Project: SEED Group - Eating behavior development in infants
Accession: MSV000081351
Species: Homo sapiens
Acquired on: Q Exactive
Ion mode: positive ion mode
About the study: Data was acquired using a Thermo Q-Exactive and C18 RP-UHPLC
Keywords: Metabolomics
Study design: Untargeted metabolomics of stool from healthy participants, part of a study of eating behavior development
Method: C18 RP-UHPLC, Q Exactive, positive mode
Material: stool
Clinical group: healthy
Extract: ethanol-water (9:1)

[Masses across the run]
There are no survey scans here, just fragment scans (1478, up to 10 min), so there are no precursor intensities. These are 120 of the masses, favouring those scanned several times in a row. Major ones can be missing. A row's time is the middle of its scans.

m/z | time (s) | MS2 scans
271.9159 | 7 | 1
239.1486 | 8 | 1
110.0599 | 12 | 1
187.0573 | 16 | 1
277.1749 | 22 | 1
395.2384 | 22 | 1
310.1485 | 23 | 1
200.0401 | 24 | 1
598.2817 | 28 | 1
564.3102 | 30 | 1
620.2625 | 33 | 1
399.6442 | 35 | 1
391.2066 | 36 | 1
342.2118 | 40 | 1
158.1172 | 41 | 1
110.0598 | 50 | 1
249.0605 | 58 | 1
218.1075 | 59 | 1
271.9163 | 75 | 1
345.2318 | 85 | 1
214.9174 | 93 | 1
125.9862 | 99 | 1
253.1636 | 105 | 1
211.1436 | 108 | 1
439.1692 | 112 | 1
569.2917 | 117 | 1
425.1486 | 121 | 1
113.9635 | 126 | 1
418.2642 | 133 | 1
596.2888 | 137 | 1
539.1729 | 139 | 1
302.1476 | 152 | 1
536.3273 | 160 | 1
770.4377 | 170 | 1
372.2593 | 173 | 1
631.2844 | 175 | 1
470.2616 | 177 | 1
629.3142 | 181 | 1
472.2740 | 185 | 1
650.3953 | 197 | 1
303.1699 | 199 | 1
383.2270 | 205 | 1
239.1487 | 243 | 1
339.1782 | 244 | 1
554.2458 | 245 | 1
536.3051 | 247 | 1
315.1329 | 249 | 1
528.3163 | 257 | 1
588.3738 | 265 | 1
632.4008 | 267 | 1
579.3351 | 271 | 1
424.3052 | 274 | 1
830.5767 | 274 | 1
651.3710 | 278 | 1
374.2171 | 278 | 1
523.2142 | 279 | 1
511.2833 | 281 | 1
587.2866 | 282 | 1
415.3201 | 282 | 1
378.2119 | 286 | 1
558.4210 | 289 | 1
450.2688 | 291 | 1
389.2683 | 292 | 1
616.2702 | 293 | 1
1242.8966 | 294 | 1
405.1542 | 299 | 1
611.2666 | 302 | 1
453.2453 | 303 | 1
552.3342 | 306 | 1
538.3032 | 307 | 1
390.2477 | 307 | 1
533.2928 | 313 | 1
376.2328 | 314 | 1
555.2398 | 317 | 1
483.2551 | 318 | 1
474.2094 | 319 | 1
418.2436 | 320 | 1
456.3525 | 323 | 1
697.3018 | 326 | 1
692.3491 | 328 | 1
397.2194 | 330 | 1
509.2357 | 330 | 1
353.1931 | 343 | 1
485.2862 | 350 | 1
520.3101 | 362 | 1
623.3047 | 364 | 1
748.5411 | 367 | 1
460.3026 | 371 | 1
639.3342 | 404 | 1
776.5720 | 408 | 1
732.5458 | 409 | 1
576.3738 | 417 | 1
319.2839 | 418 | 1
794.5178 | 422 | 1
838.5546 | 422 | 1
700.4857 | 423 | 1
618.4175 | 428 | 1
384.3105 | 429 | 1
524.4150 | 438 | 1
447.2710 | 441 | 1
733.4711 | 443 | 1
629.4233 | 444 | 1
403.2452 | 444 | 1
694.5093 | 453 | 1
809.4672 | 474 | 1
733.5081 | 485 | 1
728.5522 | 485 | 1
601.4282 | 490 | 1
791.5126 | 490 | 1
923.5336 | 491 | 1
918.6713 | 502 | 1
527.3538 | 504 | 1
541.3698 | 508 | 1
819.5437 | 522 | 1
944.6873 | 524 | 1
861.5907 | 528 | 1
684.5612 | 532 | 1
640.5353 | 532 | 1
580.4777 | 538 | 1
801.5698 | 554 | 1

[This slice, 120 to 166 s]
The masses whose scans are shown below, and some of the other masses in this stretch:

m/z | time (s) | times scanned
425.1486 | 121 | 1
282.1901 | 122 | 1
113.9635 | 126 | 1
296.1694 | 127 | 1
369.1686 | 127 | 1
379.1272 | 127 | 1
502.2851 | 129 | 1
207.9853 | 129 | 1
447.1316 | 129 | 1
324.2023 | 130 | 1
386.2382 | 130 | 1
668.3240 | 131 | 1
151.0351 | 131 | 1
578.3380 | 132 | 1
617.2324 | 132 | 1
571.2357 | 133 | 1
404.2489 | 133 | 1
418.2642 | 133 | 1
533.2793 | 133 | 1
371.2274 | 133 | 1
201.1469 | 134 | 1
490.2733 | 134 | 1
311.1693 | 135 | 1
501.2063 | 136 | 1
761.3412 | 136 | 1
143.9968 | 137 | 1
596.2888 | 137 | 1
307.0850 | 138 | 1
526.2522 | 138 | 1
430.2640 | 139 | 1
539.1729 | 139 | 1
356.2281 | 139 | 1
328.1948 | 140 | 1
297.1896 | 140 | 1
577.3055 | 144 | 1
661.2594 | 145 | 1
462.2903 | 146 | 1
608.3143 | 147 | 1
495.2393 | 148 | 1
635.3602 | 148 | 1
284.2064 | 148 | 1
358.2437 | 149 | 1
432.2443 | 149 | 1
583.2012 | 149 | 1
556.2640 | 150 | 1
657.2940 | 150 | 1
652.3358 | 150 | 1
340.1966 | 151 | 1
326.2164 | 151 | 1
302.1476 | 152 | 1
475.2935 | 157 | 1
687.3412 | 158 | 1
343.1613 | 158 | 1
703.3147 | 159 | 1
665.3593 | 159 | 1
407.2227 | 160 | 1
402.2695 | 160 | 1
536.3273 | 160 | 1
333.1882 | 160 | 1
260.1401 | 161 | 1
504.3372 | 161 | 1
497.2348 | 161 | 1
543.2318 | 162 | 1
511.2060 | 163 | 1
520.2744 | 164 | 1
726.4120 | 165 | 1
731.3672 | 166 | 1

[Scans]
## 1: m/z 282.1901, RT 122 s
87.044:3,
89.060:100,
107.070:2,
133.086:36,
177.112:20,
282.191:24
[M+NH4]+ of C12H24O6, probably 18-Crown-6, C1COCCOCCOCCOCCOCCO1. (p = 0.79). Likely class: Organooxygen compounds.
Ranked candidates for C12H24O6 [M+NH4]+:
79% 18-Crown-6, C1COCCOCCOCCOCCOCCO1
21% none of these
Peak formulas, by exact mass:
282.191: precursor
177.112: C8H17O4+
89.060: C4H9O2+

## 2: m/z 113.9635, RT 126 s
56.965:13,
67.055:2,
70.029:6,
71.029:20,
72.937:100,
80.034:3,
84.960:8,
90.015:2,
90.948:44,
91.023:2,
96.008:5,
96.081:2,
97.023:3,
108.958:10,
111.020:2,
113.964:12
Reads as iron adduct ion (FeC2H4NO+). (p = 0.97)

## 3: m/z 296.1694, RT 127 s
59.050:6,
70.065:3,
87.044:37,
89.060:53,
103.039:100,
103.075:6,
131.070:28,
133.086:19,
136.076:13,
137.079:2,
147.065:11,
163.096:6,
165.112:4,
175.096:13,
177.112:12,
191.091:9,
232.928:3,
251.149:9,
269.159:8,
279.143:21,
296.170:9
[M+NH4]+ of C12H22O7; best candidate, uncertain: 1,4,7,10,13,16-hexaoxacyclooctadecan-2-one, O=C1COCCOCCOCCOCCOCCO1. (p = 0.65).
Ranked candidates for C12H22O7 [M+NH4]+:
65% 1,4,7,10,13,16-hexaoxacyclooctadecan-2-one, O=C1COCCOCCOCCOCCOCCO1
35% none of these
Peak formulas, by exact mass:
296.170: precursor
279.143: C12H23O7+ (loss of NH3)
269.159: C11H25O7+ (loss of HCN)
251.149: C11H23O6+ (loss of CH3NO)
191.091: C8H15O5+
177.112: C8H17O4+
175.096: C8H15O4+
163.096: C7H15O4+
147.065: C6H11O4+
131.070: C6H11O3+
103.075: C5H11O2+
103.039: C4H7O3+
89.060: C4H9O2+
87.044: C4H7O2+
59.050: C3H7O+

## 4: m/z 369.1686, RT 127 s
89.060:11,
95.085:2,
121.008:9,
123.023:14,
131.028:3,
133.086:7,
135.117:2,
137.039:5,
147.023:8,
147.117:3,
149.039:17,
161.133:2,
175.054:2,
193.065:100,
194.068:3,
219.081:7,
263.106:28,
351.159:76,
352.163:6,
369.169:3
Precursor loses H2O to 351.159. Tentative formulas, best first: C22H25O5+, score 0.84; C14H29N2O7S+, score 0.11. Under C22H25O5+: fragments: 351.159 C22H23O4+, 263.106 C18H15O2+, 219.081 C16H11O+, 193.065 C14H9O+. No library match.

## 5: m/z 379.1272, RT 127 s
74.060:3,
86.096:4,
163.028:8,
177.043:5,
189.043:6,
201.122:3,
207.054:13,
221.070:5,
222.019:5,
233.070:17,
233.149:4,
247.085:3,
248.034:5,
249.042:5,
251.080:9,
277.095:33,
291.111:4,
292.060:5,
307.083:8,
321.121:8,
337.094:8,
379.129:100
Reads as metal adduct ion. (p = 0.53)

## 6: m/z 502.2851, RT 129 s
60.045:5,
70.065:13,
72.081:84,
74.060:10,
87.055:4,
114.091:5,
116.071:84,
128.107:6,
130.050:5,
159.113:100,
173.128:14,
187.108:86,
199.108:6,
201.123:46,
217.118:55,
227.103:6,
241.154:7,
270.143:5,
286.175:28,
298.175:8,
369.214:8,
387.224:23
Tentatively CC(C)C(NC(=O)C(N)CO)C(=O)NC(C(=O)NC(C(=O)N1CCCC1C(=O)O)C(C)O)C(C)C or a related isomer (C22H39N5O8, [M+H]+). (p = 0.51). Likely class: Carboxylic acids and derivatives.
Ranked candidates for C22H39N5O8 [M+H]+:
16% CC(C)C(NC(=O)C(N)CO)C(=O)NC(C(=O)NC(C(=O)N1CCCC1C(=O)O)C(C)O)C(C)C
84% none of these
Peak formulas, by exact mass:
387.224: C17H31N4O6+
298.175: C14H24N3O4+
286.175: C13H24N3O4+
241.154: C12H21N2O3+
227.103: C10H15N2O4+
217.118: C9H17N2O4+
201.123: C9H17N2O3+
199.108: C9H15N2O3+
187.108: C8H15N2O3+
173.128: C8H17N2O2+
159.113: C7H15N2O2+
130.050: C5H8NO3+
128.107: C7H14NO+
116.071: C5H10NO2+
114.091: C6H12NO+
87.055: C3H7N2O+
74.060: C3H8NO+
72.081: C4H10N+
70.065: C4H8N+
60.045: C2H6NO+

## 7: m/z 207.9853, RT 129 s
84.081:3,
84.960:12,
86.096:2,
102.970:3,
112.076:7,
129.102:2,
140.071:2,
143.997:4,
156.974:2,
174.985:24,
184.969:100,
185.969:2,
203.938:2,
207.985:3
Reads as inorganic or metal-containing ion. (p = 0.80)

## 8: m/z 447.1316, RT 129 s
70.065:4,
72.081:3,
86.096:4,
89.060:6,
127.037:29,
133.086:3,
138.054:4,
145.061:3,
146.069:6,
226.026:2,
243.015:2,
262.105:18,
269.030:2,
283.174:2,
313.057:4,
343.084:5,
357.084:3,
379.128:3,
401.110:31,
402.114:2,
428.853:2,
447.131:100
Tentative composition C18H24N4NaO6S+. This ion alone may not settle the call. (p = 0.54).
Peak formulas, by exact mass:
447.131: precursor
379.128: C16H24N2NaO5S+ (loss of C2N2O)
357.084: C11H18N4NaO6S+ (loss of C7H6)
343.084: C14H16N4NaO3S+
313.057: C9H14N4NaO5S+
262.105: C12H17NNaO4+
146.069: C6H9N3Na+
145.061: C5H9N2O3+
138.054: C7H8NO2+
127.037: C4H8NaO3+
89.060: C4H9O2+
86.096: C5H12N+
72.081: C4H10N+
70.065: C4H8N+

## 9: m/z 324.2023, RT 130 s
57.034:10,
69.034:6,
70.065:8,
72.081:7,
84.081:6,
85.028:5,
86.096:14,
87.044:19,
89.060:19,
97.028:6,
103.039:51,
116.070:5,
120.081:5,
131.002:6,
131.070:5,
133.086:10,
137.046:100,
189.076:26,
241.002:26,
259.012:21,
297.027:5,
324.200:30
Low-mass fragments fit 137.046 C5H5N4O+, 131.070 C6H11O3+, 103.039 C4H7O3+, 97.028 C5H5O2+, 89.060 C4H9O2+, 87.044 C4H7O2+, 86.096 C5H12N+, 85.028 C4H5O2+, 84.081 C5H10N+, 72.081 C4H10N+, 70.065 C4H8N+, 69.034 C4H5O+, 57.034 C3H5O+. Formula: undetermined. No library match.

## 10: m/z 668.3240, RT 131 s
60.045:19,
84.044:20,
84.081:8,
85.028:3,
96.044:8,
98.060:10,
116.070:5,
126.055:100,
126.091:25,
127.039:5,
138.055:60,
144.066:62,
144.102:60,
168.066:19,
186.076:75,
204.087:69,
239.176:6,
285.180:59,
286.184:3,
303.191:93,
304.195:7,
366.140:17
Low-mass fragments fit 168.066 C8H10NO3+, 144.102 C7H14NO2+, 144.066 C6H10NO3+, 138.055 C7H8NO2+, 126.091 C7H12NO+, 126.055 C6H8NO2+, 98.060 C5H8NO+, 96.044 C5H6NO+, 84.081 C5H10N+, 84.044 C4H6NO+, 60.045 C2H6NO+. Formula: undetermined. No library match.

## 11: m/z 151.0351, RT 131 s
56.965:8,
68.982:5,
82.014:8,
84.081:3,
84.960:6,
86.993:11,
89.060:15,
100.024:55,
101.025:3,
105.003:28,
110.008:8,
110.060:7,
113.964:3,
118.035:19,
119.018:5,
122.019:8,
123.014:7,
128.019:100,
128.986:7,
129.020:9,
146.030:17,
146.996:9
Reads as magnesium adduct ion (MgC5H7N2O2+). This scan alone may not settle the call. (p = 0.77)

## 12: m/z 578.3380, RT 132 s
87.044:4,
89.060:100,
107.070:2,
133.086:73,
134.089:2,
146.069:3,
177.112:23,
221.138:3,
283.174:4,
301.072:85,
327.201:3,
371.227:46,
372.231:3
Likely formula C28H44N6O7 ([M+H]+, ion C28H45N6O7+). The selected precursor is its M+1 isotope peak. (p = 0.81)

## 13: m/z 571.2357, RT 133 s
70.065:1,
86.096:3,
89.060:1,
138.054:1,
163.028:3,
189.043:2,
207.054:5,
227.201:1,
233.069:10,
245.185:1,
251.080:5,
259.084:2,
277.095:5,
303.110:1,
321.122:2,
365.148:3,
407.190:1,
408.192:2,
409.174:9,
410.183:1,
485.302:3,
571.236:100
Low-mass fragments fit 89.060 C4H9O2+, 86.096 C5H12N+, 70.065 C4H8N+. Formula: undetermined. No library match.

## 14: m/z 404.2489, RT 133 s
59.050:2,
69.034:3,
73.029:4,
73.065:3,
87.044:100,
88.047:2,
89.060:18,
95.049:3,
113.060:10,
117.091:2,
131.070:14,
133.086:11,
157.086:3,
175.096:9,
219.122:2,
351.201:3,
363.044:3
Tentative composition C16H38NO10+. This ion alone may not settle the call. (p = 0.86).
Peak formulas, by exact mass:
175.096: C8H15O4+
131.070: C6H11O3+
113.060: C6H9O2+
89.060: C4H9O2+
87.044: C4H7O2+
73.029: C3H5O2+

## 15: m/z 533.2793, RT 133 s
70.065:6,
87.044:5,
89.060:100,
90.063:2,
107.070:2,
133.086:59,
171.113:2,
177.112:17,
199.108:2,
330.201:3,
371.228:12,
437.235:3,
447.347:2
Likely formula C22H44O14 ([M+H]+, ion C22H45O14+). (p = 0.93). Likely class: Organooxygen compounds.
Ranked candidates for C22H44O14 [M+H]+:
19% OCCOCCOCCOCCOCCOCCOCCOCCOC1OC(CO)C(O)C(O)C1O (in silico)
81% none of these
Peak formulas, by exact mass:
371.228: C16H35O9+
177.112: C8H17O4+
89.060: C4H9O2+
87.044: C4H7O2+

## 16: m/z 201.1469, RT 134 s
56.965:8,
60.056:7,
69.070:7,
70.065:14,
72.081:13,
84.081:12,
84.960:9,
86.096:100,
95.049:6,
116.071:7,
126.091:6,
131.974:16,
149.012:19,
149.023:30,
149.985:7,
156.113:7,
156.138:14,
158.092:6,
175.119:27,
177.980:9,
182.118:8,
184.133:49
Low-mass fragments fit 158.092 C6H12N3O2+, 156.138 C9H18NO+, 156.113 C7H14N3O+, 69.070 C5H9+. Formula: undetermined. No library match.

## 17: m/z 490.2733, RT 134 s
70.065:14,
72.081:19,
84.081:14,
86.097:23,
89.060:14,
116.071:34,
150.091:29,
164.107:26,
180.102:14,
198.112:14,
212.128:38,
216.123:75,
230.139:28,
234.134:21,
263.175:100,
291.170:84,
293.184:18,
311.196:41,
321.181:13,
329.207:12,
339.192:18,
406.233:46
Tentative composition C22H40N3O9+. This scan alone may not settle the call. (p = 0.60).
Peak formulas, by exact mass:
406.233: C21H32N3O5+
339.192: C17H27N2O5+
329.207: C16H29N2O5+
311.196: C16H27N2O4+
263.175: C15H23N2O2+
234.134: C10H20NO5+
230.139: C11H20NO4+
216.123: C10H18NO4+
212.128: C11H18NO3+
198.112: C10H16NO3+
180.102: C10H14NO2+
164.107: C10H14NO+
150.091: C9H12NO+
116.071: C5H10NO2+
89.060: C4H9O2+
86.097: C5H12N+
84.081: C5H10N+
72.081: C4H10N+
70.065: C4H8N+

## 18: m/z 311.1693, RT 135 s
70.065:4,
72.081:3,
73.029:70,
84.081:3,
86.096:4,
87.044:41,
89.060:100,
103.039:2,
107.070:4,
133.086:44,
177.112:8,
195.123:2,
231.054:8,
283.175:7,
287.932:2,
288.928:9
[M+H]+ of C13H26O8; best candidate, uncertain: O=COCCOCCOCCOCCOCCOCCO. (p = 0.70). Likely class: Carboxylic acids and derivatives.
Ranked candidates for C13H26O8 [M+H]+:
70% O=COCCOCCOCCOCCOCCOCCO
3% O=C(O)CCOCCOCCOCCOCCOCCO
27% none of these
Peak formulas, by exact mass:
283.175: C12H27O7+ (loss of CO)
177.112: C8H17O4+
107.070: C4H11O3+
89.060: C4H9O2+
87.044: C4H7O2+
73.029: C3H5O2+

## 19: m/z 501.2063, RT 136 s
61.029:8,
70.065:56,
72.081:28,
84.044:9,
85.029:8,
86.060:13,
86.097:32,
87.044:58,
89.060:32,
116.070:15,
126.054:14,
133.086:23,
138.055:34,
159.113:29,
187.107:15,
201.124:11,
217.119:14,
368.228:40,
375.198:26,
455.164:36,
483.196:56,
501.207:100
Precursor loses H2O to 483.196, C2H6O to 455.164. Tentative formulas, best first: C22H33N2O11+, score 0.64; C21H30N6NaO7+, score 0.12; C26H33N2O6S+, score 0.11. Under C22H33N2O11+: assigned ions: 483.196 C22H31N2O10+, 455.164 C20H27N2O10+, 217.119 C9H17N2O4+, 201.124 C9H17N2O3+, 187.107 C8H15N2O3+, 159.113 C7H15N2O2+, 138.055 C7H8NO2+, 126.054 C6H8NO2+, 116.070 C5H10NO2+, 89.060 C4H9O2+, 87.044 C4H7O2+, 86.097 C5H12N+, 86.060 C4H8NO+, 85.029 C4H5O2+, 84.044 C4H6NO+, 72.081 C4H10N+, 70.065 C4H8N+, 61.029 C2H5O2+. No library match.

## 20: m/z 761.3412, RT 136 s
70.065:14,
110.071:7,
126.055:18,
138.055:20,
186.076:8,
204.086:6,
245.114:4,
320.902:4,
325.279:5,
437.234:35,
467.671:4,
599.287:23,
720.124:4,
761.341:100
Precursor loses C6H10O5 to 599.287, C12H20O10 to 437.234. Low-mass fragments fit 138.055 C7H8NO2+, 126.055 C6H8NO2+, 110.071 C5H8N3+, 70.065 C4H8N+. Formula: undetermined. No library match.

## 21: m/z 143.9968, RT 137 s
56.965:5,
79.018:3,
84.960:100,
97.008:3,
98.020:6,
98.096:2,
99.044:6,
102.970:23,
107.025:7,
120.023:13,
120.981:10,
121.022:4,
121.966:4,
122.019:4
Reads as inorganic or metal-containing ion. (p = 0.80)

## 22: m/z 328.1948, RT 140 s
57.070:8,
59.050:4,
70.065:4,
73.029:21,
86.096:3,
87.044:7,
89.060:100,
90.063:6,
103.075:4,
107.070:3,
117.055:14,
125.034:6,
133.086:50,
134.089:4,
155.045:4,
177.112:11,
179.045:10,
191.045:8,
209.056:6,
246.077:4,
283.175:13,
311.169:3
Appears at about the same time as scan 18, and together they fit one molecule, C13H26O8, as [M+H]+ there and [M+NH4]+ here. [M+NH4]+ of C13H26O8, probably O=COCCOCCOCCOCCOCCOCCO. (p = 0.72). Likely class: Carboxylic acids and derivatives.
Ranked candidates for C13H26O8 [M+NH4]+:
72% O=COCCOCCOCCOCCOCCOCCO
28% none of these
Peak formulas, by exact mass:
283.175: C12H27O7+ (loss of CH3NO)
177.112: C8H17O4+
117.055: C5H9O3+
103.075: C5H11O2+
89.060: C4H9O2+
87.044: C4H7O2+
73.029: C3H5O2+
59.050: C3H7O+
57.070: C4H9+

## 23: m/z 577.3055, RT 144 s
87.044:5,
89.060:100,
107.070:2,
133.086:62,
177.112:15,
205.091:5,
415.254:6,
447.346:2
Likely formula C24H48O15 ([M+H]+, ion C24H49O15+). (p = 0.90). Likely class: Organooxygen compounds.
Ranked candidates for C24H48O15 [M+H]+:
22% OCCOCCOCCOCCOCCOCCOCCOCCOCCOC1OC(CO)C(O)C(O)C1O (in silico)
78% none of these
Peak formulas, by exact mass:
415.254: C18H39O10+
177.112: C8H17O4+
89.060: C4H9O2+
87.044: C4H7O2+

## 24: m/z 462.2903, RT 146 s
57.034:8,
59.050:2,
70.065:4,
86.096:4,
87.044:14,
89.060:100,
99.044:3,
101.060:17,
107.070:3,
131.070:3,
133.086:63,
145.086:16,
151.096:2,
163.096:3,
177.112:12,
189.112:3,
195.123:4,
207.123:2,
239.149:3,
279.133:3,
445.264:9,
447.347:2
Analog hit: undecaethylene glycol | OCCOCCOCCOCCOCCOCCOCCOCCOCCOCCOCCO | [M+NH4]+ | delta -58.0419 | -C3H6O. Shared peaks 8, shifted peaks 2. Formula C19H40O11, [M+NH4]+. The formula is firmer than the structure.
Peak formulas, by exact mass:
445.264: C19H41O11+ (loss of NH3)
177.112: C8H17O4+
163.096: C7H15O4+
131.070: C6H11O3+
89.060: C4H9O2+
87.044: C4H7O2+

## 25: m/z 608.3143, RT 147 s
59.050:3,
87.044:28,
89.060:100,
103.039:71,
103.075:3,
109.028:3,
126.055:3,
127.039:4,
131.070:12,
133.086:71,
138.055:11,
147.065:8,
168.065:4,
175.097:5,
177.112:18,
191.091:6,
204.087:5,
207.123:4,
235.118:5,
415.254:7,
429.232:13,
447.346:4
Likely formula C24H46O16 ([M+NH4]+, ion C24H50NO16+). (p = 0.87). Likely class: Organooxygen compounds.
Ranked candidates for C24H46O16 [M+NH4]+:
12% O=C(O)C1OC(OCCOCCOCCOCCOCCOCCOCCOCCOCCO)C(O)C(O)C1O (in silico)
88% none of these
Peak formulas, by exact mass:
429.232: C18H37O11+
415.254: C18H39O10+
235.118: C10H19O6+
204.087: C8H14NO5+
191.091: C8H15O5+
177.112: C8H17O4+
175.097: C8H15O4+
168.065: C8H10NO3+
147.065: C6H11O4+
131.070: C6H11O3+
127.039: C6H7O3+
103.039: C4H7O3+
89.060: C4H9O2+
87.044: C4H7O2+

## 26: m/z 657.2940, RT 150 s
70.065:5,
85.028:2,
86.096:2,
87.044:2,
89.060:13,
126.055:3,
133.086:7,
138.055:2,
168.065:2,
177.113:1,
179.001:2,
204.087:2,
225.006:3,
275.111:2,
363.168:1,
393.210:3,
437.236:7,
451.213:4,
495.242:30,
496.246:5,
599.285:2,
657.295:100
Precursor loses C6H10O5 to 495.242. Low-mass fragments fit 168.065 C8H10NO3+, 138.055 C7H8NO2+, 126.055 C6H8NO2+, 89.060 C4H9O2+, 87.044 C4H7O2+, 86.096 C5H12N+, 85.028 C4H5O2+, 70.065 C4H8N+. Formula: undetermined. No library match.

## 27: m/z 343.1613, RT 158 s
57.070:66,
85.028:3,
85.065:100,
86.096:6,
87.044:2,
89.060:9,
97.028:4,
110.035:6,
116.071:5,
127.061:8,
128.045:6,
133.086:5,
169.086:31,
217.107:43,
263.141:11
Low-mass fragments fit 116.071 C5H10NO2+, 110.035 C4H4N3O+, 89.060 C4H9O2+, 86.096 C5H12N+, 85.065 C5H9O+, 57.070 C4H9+. Tentative formulas, best first: C14H23N4O6+, score 0.19. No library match.

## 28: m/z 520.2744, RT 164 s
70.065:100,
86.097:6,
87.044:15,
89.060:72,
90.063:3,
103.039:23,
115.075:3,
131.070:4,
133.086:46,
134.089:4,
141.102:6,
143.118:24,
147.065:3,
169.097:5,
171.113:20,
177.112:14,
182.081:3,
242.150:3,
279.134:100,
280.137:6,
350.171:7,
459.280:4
Likely formula C25H37N5O7 ([M+H]+, ion C25H38N5O7+). (p = 0.92). Likely class: Polypeptides.
Peak formulas, by exact mass:
350.171: C17H24N3O5+
279.134: C14H19N2O4+
171.113: C8H15N2O2+
169.097: C8H13N2O2+
143.118: C7H15N2O+
141.102: C7H13N2O+
131.070: C6H11O3+
103.039: C4H7O3+
87.044: C4H7O2+
86.097: C5H12N+
70.065: C4H8N+

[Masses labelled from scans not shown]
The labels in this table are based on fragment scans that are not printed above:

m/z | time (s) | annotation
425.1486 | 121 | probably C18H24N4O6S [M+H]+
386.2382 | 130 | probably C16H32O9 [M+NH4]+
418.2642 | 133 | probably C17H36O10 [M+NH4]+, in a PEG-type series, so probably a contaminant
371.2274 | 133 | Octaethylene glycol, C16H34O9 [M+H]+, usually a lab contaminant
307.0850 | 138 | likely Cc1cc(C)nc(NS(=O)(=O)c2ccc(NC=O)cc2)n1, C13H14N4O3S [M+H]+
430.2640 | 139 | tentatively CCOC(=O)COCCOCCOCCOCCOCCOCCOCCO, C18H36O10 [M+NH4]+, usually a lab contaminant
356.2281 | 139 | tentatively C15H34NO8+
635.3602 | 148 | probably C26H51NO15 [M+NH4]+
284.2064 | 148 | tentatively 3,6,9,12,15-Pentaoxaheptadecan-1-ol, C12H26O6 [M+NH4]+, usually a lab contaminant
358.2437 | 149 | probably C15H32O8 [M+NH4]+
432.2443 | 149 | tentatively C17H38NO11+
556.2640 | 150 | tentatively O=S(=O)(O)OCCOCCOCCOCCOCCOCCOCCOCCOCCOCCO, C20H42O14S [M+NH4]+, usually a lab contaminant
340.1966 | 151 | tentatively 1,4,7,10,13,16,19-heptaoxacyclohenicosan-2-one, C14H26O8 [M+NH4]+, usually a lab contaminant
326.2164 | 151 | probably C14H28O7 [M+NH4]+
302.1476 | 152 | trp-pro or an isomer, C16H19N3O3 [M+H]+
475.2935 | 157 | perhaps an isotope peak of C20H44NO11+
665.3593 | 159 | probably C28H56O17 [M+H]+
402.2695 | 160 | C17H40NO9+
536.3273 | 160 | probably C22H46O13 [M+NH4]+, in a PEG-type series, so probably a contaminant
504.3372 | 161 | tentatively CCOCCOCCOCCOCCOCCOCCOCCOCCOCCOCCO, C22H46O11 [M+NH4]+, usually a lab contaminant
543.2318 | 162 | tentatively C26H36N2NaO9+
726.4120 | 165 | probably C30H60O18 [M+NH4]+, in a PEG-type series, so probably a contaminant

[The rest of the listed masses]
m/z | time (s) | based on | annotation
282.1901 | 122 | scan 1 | likely 18-Crown-6, C12H24O6 [M+NH4]+, usually a lab contaminant
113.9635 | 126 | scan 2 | probably an iron adduct ion
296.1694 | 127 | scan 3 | tentatively 1,4,7,10,13,16-hexaoxacyclooctadecan-2-one, C12H22O7 [M+NH4]+, usually a lab contaminant
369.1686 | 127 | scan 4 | not assigned
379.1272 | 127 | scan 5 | probably a metal adduct ion
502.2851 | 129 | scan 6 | tentatively CC(C)C(NC(=O)C(N)CO)C(=O)NC(C(=O)NC(C(=O)N1CCCC1C(=O)O)C(C)O)C(C)C or an isomer, C22H39N5O8 [M+H]+
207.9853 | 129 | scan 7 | probably an inorganic or metal-containing ion
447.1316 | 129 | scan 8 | tentatively C18H24N4NaO6S+
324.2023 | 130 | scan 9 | not assigned
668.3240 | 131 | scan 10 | not assigned
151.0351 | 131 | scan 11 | probably a magnesium adduct ion
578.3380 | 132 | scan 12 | perhaps an isotope peak of C28H45N6O7+
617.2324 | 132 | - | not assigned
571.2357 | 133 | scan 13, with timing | probably [M+K]+ of the molecule that gives 533.2793 (C22H44O14)
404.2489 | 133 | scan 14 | tentatively C16H38NO10+, in a PEG-type series, so probably a contaminant
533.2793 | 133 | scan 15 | probably C22H44O14 [M+H]+
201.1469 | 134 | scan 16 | not assigned
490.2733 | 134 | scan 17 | tentatively C22H40N3O9+
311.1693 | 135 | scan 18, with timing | probably [M+H]+ of the molecule that gives 328.1948 (likely O=COCCOCCOCCOCCOCCOCCO), usually a lab contaminant
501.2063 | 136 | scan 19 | not assigned
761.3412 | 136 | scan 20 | not assigned
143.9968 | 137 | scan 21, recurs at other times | probably an inorganic or metal-containing ion (perhaps background, or a peak's tail)
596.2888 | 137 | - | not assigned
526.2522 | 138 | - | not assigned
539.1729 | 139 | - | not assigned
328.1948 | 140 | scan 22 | likely O=COCCOCCOCCOCCOCCOCCO, C13H26O8 [M+NH4]+, usually a lab contaminant
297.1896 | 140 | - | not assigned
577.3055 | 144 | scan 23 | probably C24H48O15 [M+H]+
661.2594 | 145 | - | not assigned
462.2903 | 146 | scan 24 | probably C19H40O11 [M+NH4]+, in a PEG-type series, so probably a contaminant
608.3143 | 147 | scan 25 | probably C24H46O16 [M+NH4]+
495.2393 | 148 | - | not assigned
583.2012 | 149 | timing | probably [M+2Na-H]+ of the molecule that gives 556.2640 (tentatively O=S(=O)(O)OCCOCCOCCOCCOCCOCCOCCOCCOCCOCCO), usually a lab contaminant
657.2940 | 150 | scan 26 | not assigned
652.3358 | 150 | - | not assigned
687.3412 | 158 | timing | probably [M+Na]+ of the molecule that gives 665.3593 (C28H56O17)
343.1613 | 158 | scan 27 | not assigned
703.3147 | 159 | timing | probably [M+K]+ of the molecule that gives 665.3593 (C28H56O17)
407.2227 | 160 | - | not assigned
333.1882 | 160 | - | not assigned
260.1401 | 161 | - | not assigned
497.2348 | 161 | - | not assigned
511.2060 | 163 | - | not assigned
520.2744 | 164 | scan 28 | probably C25H37N5O7 [M+H]+
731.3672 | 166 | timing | probably [M+Na]+ of the molecule that gives 726.4120 (C30H60O18), in a PEG-type series, so probably a contaminant

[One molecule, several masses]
- At 133 s, 2 masses probably come from one molecule, C22H44O14: 533.2793 [M+H]+ and 571.2357 [M+K]+.
- At 140 s, 2 masses probably come from one molecule, likely O=COCCOCCOCCOCCOCCOCCO (C13H26O8), usually a lab contaminant: 328.1948 [M+NH4]+ and 311.1693 [M+H]+.
- At 150 s, 2 masses probably come from one molecule, tentatively O=S(=O)(O)OCCOCCOCCOCCOCCOCCOCCOCCOCCOCCO (C20H42O14S), usually a lab contaminant: 556.2640 [M+NH4]+ and 583.2012 [M+2Na-H]+.
- At 159 s, 3 masses probably come from one molecule, C28H56O17: 665.3593 [M+H]+, 687.3412 [M+Na]+ and 703.3147 [M+K]+.
- At 165 s, 2 masses probably come from one molecule, C30H60O18, in a PEG-type series, so probably a contaminant: 726.4120 [M+NH4]+ and 731.3672 [M+Na]+.